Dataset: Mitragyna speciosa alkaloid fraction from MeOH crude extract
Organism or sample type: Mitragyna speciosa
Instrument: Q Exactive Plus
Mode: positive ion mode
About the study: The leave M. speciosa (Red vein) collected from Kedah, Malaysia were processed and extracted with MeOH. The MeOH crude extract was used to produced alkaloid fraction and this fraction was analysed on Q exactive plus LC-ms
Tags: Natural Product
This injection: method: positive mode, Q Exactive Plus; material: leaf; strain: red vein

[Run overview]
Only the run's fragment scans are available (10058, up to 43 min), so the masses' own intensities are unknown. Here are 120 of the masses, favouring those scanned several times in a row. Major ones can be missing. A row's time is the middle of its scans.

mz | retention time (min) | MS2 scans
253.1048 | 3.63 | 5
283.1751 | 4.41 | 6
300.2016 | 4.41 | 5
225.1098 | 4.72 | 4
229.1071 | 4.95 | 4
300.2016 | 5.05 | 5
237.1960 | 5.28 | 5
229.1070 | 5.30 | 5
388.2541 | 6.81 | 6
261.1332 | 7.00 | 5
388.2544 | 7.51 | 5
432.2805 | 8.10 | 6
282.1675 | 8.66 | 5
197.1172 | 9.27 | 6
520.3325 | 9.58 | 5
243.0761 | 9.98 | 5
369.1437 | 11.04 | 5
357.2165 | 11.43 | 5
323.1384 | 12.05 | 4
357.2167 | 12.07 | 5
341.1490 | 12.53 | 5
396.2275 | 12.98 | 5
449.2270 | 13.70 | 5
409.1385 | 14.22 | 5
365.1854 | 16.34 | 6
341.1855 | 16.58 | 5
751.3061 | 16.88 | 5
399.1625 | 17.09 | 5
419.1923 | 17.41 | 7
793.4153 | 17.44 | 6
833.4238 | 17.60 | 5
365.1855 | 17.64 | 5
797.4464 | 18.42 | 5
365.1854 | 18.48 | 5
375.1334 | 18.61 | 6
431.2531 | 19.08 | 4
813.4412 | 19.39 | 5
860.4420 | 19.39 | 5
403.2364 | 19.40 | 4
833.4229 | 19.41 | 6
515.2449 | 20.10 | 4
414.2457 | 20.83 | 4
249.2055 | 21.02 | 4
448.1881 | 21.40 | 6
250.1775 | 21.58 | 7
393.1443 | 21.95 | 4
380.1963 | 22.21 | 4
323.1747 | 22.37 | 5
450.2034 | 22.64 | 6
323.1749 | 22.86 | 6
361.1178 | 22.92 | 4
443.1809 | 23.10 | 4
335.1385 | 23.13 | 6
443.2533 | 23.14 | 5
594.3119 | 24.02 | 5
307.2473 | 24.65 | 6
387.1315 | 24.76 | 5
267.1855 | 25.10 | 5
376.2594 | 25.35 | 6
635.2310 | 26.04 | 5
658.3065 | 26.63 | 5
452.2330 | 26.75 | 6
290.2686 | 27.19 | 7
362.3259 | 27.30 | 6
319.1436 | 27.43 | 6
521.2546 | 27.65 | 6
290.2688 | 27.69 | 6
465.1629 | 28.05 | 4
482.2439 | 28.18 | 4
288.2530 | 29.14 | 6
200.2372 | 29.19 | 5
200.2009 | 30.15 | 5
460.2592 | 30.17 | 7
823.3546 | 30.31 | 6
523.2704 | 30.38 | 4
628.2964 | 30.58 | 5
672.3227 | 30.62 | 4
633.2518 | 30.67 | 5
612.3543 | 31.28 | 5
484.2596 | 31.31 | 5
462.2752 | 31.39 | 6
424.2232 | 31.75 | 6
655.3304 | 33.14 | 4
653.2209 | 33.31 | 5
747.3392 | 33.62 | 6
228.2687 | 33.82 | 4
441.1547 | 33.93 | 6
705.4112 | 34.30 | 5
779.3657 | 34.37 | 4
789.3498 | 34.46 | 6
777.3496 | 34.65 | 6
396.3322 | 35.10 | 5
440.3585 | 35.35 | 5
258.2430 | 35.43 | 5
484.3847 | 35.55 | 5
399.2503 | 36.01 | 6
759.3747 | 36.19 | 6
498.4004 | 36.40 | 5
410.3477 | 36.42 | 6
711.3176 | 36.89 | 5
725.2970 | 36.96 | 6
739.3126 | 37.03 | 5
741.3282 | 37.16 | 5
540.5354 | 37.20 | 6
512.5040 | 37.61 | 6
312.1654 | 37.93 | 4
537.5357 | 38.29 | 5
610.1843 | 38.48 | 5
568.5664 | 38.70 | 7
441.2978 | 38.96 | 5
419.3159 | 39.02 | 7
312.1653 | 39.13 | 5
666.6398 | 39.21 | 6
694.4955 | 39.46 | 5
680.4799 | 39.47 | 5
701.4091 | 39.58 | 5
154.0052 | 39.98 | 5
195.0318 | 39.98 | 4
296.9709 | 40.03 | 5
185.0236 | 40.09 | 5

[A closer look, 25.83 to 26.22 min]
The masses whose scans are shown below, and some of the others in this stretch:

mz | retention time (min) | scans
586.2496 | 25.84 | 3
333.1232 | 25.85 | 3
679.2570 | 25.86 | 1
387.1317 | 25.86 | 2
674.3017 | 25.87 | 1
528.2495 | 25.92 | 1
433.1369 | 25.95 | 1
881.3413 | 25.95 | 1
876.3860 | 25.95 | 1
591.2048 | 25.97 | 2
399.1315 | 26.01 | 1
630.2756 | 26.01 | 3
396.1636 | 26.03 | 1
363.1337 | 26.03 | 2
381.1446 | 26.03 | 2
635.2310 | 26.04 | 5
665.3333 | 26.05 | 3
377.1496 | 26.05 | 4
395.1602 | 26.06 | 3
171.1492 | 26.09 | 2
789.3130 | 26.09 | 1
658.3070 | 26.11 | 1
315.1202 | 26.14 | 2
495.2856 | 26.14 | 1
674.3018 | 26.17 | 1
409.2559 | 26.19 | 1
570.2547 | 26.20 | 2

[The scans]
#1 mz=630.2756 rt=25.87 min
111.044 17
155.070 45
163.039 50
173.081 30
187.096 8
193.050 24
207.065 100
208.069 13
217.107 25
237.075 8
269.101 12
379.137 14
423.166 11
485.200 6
Likely formula C29H40O14 ([M+NH4]+, ion C29H44NO14+).
Peaks: m/z 111.044 C6H7O2+ | m/z 155.070 C8H11O3+ | m/z 163.039 C9H7O3+ | m/z 173.081 C8H13O4+ | m/z 187.096 C9H15O4+ | m/z 193.050 C10H9O4+ | m/z 207.065 C11H11O4+ | m/z 217.107 C10H17O5+ | m/z 237.075 C12H13O5+ | m/z 269.101 C13H17O6+ | m/z 379.137 C19H23O8+ | m/z 423.166 C21H27O9+ | m/z 485.200 C23H33O11+ loss of C6H11NO3

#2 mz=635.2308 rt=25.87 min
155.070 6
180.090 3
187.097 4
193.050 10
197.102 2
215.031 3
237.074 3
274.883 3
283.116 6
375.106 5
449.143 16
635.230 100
Elutes with scan 1, and the two masses fit one molecule, C29H40O14, as [M+NH4]+ there and [M+Na]+ here. The ion is then C29H40NaO14+.
Peaks: m/z 155.070 C8H11O3+ | m/z 187.097 C9H15O4+ | m/z 193.050 C10H9O4+ | m/z 197.102 C7H17O6+ | m/z 215.031 C10H8NaO4+ | m/z 237.074 C10H14NaO5+ | m/z 283.116 C12H20NaO6+ | m/z 635.230 precursor

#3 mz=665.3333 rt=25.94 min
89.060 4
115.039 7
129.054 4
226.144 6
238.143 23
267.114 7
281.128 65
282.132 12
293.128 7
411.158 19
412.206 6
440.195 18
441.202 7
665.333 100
Likely formula C39H44N4O6 ([M+H]+, ion C39H45N4O6+).
Peaks: m/z 115.039 C5H7O3+ | m/z 129.054 C6H9O3+ | m/z 226.144 C12H20NO3+ | m/z 238.143 C13H20NO3+ | m/z 267.114 C16H15N2O2+ | m/z 281.128 C17H17N2O2+ | m/z 293.128 C18H17N2O2+ | m/z 411.158 C27H23O4+ | m/z 412.206 C31H26N+ | m/z 441.202 C24H29N2O6+ | m/z 665.333 precursor

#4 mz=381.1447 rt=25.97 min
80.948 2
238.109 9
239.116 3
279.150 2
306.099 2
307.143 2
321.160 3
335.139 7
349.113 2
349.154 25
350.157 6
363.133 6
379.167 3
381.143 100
Tentative composition C21H21N2O5+.

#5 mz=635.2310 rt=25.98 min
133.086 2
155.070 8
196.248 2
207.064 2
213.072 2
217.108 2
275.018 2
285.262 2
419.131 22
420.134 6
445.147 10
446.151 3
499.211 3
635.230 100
Elutes with scan 1, and together they fit one molecule, C29H40O14, as [M+NH4]+ there and [M+Na]+ here. That would make the ion C29H40NaO14+.
Peaks: m/z 133.086 C6H13O3+ | m/z 155.070 C8H11O3+ | m/z 207.064 C11H11O4+ | m/z 217.108 C10H17O5+ | m/z 419.131 C19H24NaO9+ | m/z 635.230 precursor

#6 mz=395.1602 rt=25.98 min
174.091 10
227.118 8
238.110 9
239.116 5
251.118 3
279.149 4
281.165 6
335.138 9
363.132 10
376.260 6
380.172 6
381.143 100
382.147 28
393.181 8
Likely formula C22H22N2O5 ([M+H]+, ion C22H23N2O5+).
Peaks: m/z 174.091 C11H12NO+ | m/z 227.118 C14H15N2O+ loss of C8H8O4 | m/z 281.165 C18H21N2O+ loss of C4H2O4 | m/z 335.138 C20H19N2O3+ loss of C2H4O2 | m/z 381.143 C21H21N2O5+ loss of CH2

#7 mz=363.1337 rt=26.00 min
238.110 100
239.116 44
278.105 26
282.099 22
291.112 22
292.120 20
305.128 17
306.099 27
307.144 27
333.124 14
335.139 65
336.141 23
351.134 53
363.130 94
Mass differences fit CO to 335.139, CH2O to 333.124. Ranked ion formulas (unconfirmed): C21H19N2O4+, score 0.55. Top candidate: [M+H]+ of C21H18N2O4. Assuming C21H19N2O4+: fragments: 335.139 C20H19N2O3+, 333.124 C20H17N2O3+, 307.144 C19H19N2O2+, 305.128 C19H17N2O2+, 291.112 C18H15N2O2+. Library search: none.

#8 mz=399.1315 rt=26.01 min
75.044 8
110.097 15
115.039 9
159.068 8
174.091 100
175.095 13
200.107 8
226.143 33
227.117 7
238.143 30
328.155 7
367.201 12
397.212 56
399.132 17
Small ions: 115.039 C5H7O3+, 110.097 C7H12N+, 75.044 C3H7O2+. No confident formula. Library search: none.

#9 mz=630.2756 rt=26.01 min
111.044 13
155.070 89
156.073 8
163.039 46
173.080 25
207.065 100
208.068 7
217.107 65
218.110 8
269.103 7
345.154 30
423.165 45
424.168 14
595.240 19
Likely formula C29H40O14 ([M+NH4]+, ion C29H44NO14+).
Peaks: m/z 111.044 C6H7O2+ | m/z 155.070 C8H11O3+ | m/z 163.039 C9H7O3+ | m/z 173.080 C8H13O4+ | m/z 207.065 C11H11O4+ | m/z 217.107 C10H17O5+ | m/z 269.103 C13H17O6+ | m/z 345.154 C16H25O8+ | m/z 423.165 C21H27O9+ | m/z 595.240 C29H39O13+ loss of H2O + NH3

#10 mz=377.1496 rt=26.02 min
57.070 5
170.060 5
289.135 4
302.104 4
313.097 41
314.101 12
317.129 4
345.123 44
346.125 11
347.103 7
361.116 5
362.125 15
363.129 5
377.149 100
Tentative composition C22H21N2O4+.
Peaks: m/z 57.070 C4H9+ | m/z 170.060 C11H8NO+ | m/z 289.135 C19H17N2O+ loss of C3H4O3 | m/z 313.097 C20H13N2O2+ | m/z 317.129 C20H17N2O2+ loss of C2H4O2 | m/z 345.123 C21H17N2O3+ loss of CH4O | m/z 347.103 C20H15N2O4+ loss of C2H6 | m/z 361.116 C21H17N2O4+ loss of CH4 | m/z 362.125 C21H18N2O4+• | m/z 377.149 precursor

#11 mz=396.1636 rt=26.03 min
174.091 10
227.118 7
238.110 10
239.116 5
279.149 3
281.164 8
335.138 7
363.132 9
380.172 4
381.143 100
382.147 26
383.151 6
Likely formula C22H22N2O5 ([M+H]+, ion C22H23N2O5+). The selected precursor is its M+1 isotope peak.

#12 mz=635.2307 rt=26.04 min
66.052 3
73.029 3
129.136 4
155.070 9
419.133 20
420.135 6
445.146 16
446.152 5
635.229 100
Comes out with scan 1, and the two masses fit one molecule, C29H40O14, as [M+NH4]+ there and [M+Na]+ here. So this ion is probably C29H40NaO14+.
Peaks: m/z 73.029 C3H5O2+ | m/z 155.070 C8H11O3+ | m/z 445.146 C21H26NaO9+ loss of C8H14O5 | m/z 635.229 precursor

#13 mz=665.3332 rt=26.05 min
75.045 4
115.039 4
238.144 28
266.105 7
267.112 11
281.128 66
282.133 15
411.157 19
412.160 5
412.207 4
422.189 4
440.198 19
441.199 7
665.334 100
Likely formula C39H44N4O6 ([M+H]+, ion C39H45N4O6+).
Peaks: m/z 75.045 C3H7O2+ | m/z 115.039 C5H7O3+ | m/z 238.144 C13H20NO3+ | m/z 266.105 C16H14N2O2+• | m/z 267.112 C16H15N2O2+ | m/z 281.128 C17H17N2O2+ | m/z 412.207 C31H26N+ | m/z 440.198 C27H26N3O3+ | m/z 665.334 precursor

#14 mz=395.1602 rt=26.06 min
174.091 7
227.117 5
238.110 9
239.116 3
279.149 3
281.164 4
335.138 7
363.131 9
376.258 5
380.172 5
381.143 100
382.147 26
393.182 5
Likely formula C22H22N2O5 ([M+H]+, ion C22H23N2O5+).
Peaks: m/z 174.091 C11H12NO+ | m/z 227.117 C14H15N2O+ loss of C8H8O4 | m/z 281.164 C18H21N2O+ loss of C4H2O4 | m/z 335.138 C20H19N2O3+ loss of C2H4O2 | m/z 381.143 C21H21N2O5+ loss of CH2

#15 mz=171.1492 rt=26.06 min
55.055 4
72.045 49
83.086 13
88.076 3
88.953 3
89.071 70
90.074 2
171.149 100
Likely formula C9H18N2O ([M+H]+, ion C9H19N2O+).
Peaks: m/z 55.055 C4H7+ loss of C5H12N2O | m/z 72.045 C3H6NO+ loss of C6H13N | m/z 83.086 C6H11+ loss of C3H8N2O | m/z 89.071 C3H9N2O+ loss of C6H10 | m/z 171.149 precursor
Candidates for C9H18N2O [M+H]+, with the chance of each: 3-Cyclohexyl-1,1-dimethylurea, CN(C)C(=O)NC1CCCCC1: 0.14 | none of these: 0.86

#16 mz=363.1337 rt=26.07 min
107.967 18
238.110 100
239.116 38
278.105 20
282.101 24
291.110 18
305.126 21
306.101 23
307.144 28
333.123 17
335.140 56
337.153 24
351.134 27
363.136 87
Tentative composition C21H19N2O4+.
Peaks: m/z 238.110 C15H14N2O+• | m/z 278.105 C17H14N2O2+• | m/z 282.101 C16H14N2O3+• | m/z 306.101 C18H14N2O3+• | m/z 307.144 C19H19N2O2+ loss of C2O2 | m/z 333.123 C20H17N2O3+ loss of CH2O | m/z 335.140 C20H19N2O3+ loss of CO | m/z 363.136 precursor

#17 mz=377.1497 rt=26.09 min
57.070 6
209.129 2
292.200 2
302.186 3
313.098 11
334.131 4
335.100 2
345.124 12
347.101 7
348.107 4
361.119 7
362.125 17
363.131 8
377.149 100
Tentative composition C22H21N2O4+.
Peaks: m/z 57.070 C4H9+ | m/z 313.098 C20H13N2O2+ | m/z 334.131 C20H18N2O3+• | m/z 345.124 C21H17N2O3+ loss of CH4O | m/z 347.101 C20H15N2O4+ loss of C2H6 | m/z 361.119 C21H17N2O4+ loss of CH4 | m/z 362.125 C21H18N2O4+• | m/z 377.149 precursor

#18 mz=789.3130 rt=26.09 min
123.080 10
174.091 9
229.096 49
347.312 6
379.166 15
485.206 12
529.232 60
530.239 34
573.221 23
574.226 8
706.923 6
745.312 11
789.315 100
Likely formula C22H22N2O5 ([2M+H]+, ion C44H45N4O10+). This ion alone may not settle the call.
Peaks: m/z 123.080 C8H11O+ | m/z 174.091 C11H12NO+ | m/z 229.096 C13H13N2O2+ | m/z 379.166 C22H23N2O4+ | m/z 530.239 C28H36NO9+ | m/z 789.315 precursor

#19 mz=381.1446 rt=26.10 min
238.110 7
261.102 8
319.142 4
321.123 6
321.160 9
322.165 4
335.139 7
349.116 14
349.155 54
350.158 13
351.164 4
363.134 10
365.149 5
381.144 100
Tentative composition C21H21N2O5+.

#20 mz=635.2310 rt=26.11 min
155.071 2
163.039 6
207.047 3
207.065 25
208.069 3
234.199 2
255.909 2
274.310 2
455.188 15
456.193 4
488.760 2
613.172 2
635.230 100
This mass peaks at the same time as that of scan 1, and together they fit one molecule, C29H40O14, as [M+NH4]+ there and [M+Na]+ here. So this ion is probably C29H40NaO14+.
Peaks: m/z 155.071 C8H11O3+ | m/z 163.039 C9H7O3+ | m/z 207.047 C5H12NaO7+ | m/z 207.065 C11H11O4+ | m/z 455.188 C20H32NaO10+ loss of C9H8O4 | m/z 635.230 precursor

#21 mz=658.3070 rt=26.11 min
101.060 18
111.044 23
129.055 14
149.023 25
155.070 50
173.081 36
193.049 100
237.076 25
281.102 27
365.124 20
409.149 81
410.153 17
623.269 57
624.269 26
Tentative composition C31H48NO14+.
Peaks: m/z 101.060 C5H9O2+ | m/z 111.044 C6H7O2+ | m/z 129.055 C6H9O3+ | m/z 149.023 C8H5O3+ | m/z 155.070 C8H11O3+ | m/z 173.081 C8H13O4+ | m/z 193.049 C10H9O4+ | m/z 237.076 C12H13O5+ | m/z 281.102 C14H17O6+ | m/z 365.124 C18H21O8+ | m/z 409.149 C20H25O9+ | m/z 623.269 C31H43O13+ loss of H2O + NH3 | m/z 624.269 C30H42NO13+

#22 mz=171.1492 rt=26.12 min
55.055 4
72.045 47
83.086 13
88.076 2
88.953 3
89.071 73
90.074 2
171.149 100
Likely formula C9H18N2O ([M+H]+, ion C9H19N2O+).
Peaks: m/z 55.055 C4H7+ loss of C5H12N2O | m/z 72.045 C3H6NO+ loss of C6H13N | m/z 83.086 C6H11+ loss of C3H8N2O | m/z 89.071 C3H9N2O+ loss of C6H10 | m/z 171.149 precursor
Candidates for C9H18N2O [M+H]+, with the chance of each: 3-Cyclohexyl-1,1-dimethylurea, CN(C)C(=O)NC1CCCCC1: 0.14 | none of these: 0.86

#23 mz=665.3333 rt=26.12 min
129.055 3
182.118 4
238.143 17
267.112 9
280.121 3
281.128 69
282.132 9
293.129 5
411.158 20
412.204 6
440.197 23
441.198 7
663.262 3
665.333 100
Likely formula C39H44N4O6 ([M+H]+, ion C39H45N4O6+).
Peaks: m/z 129.055 C6H9O3+ | m/z 182.118 C10H16NO2+ | m/z 238.143 C13H20NO3+ | m/z 267.112 C16H15N2O2+ | m/z 281.128 C17H17N2O2+ | m/z 293.129 C18H17N2O2+ | m/z 440.197 C27H26N3O3+ | m/z 665.333 precursor

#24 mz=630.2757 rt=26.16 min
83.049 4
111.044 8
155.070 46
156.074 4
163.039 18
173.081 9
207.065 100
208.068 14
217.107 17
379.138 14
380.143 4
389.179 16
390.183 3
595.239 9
Likely formula C29H40O14 ([M+NH4]+, ion C29H44NO14+).
Peaks: m/z 83.049 C5H7O+ | m/z 111.044 C6H7O2+ | m/z 155.070 C8H11O3+ | m/z 163.039 C9H7O3+ | m/z 173.081 C8H13O4+ | m/z 207.065 C11H11O4+ | m/z 217.107 C10H17O5+ | m/z 379.138 C19H23O8+ | m/z 389.179 C18H29O9+ | m/z 595.239 C29H39O13+ loss of H2O + NH3

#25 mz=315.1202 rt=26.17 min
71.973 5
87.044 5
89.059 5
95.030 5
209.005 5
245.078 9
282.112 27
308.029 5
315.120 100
Small ions: 89.059 C4H9O2+, 87.044 C4H7O2+. Possible markers: 89.059 (polyethylene glycol unit). No confident formula. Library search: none.

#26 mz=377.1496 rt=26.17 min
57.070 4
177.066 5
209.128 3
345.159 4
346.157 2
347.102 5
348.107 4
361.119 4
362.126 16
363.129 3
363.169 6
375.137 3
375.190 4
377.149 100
Tentative composition C22H21N2O4+.
Peaks: m/z 57.070 C4H9+ | m/z 177.066 C9H9N2O2+ | m/z 347.102 C20H15N2O4+ loss of C2H6 | m/z 361.119 C21H17N2O4+ loss of CH4 | m/z 362.126 C21H18N2O4+• | m/z 377.149 precursor

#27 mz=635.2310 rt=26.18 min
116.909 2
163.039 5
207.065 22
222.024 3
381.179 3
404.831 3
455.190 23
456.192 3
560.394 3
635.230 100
This mass peaks at the same time as that of scan 1, and together they fit one molecule, C29H40O14, as [M+NH4]+ there and [M+Na]+ here. That would make the ion C29H40NaO14+.
Peaks: m/z 163.039 C9H7O3+ | m/z 207.065 C11H11O4+ | m/z 635.230 precursor

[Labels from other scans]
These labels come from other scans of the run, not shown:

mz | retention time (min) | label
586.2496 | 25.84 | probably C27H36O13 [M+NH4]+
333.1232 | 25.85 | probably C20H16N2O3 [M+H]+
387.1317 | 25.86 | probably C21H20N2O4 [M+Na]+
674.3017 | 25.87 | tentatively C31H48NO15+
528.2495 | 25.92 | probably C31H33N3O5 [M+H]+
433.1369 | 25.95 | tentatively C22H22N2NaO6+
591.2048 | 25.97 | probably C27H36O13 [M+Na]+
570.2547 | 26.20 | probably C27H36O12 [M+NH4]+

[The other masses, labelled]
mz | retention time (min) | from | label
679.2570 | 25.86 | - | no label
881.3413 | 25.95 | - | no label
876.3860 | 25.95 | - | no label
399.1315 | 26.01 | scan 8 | no label
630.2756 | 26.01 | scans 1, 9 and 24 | probably C29H40O14 [M+NH4]+
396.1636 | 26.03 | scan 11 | perhaps an isotope peak of C22H23N2O5+
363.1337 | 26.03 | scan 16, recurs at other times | tentatively C21H19N2O4+ (perhaps background, or a peak's tail)
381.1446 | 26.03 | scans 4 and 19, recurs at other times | tentatively C21H21N2O5+ (perhaps background, or a peak's tail)
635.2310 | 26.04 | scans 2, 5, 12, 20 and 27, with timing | probably [M+Na]+ of the molecule that gives 630.2756 (C29H40O14)
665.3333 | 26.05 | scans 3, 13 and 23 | probably C39H44N4O6 [M+H]+
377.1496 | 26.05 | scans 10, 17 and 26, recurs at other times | tentatively C22H21N2O4+ (perhaps background, or a peak's tail)
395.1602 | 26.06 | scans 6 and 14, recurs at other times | probably C22H22N2O5 [M+H]+ (perhaps background, or a peak's tail)
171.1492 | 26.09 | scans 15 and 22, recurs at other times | probably C9H18N2O [M+H]+ (perhaps background, or a peak's tail)
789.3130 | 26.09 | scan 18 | probably C22H22N2O5 [2M+H]+
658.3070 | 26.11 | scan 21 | tentatively C31H48NO14+
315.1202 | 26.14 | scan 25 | no label
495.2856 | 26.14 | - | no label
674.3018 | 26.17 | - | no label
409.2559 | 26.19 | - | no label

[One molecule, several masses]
- At 26.01 min, 2 masses probably come from one molecule, C29H40O14: 630.2756 [M+NH4]+ and 635.2310 [M+Na]+.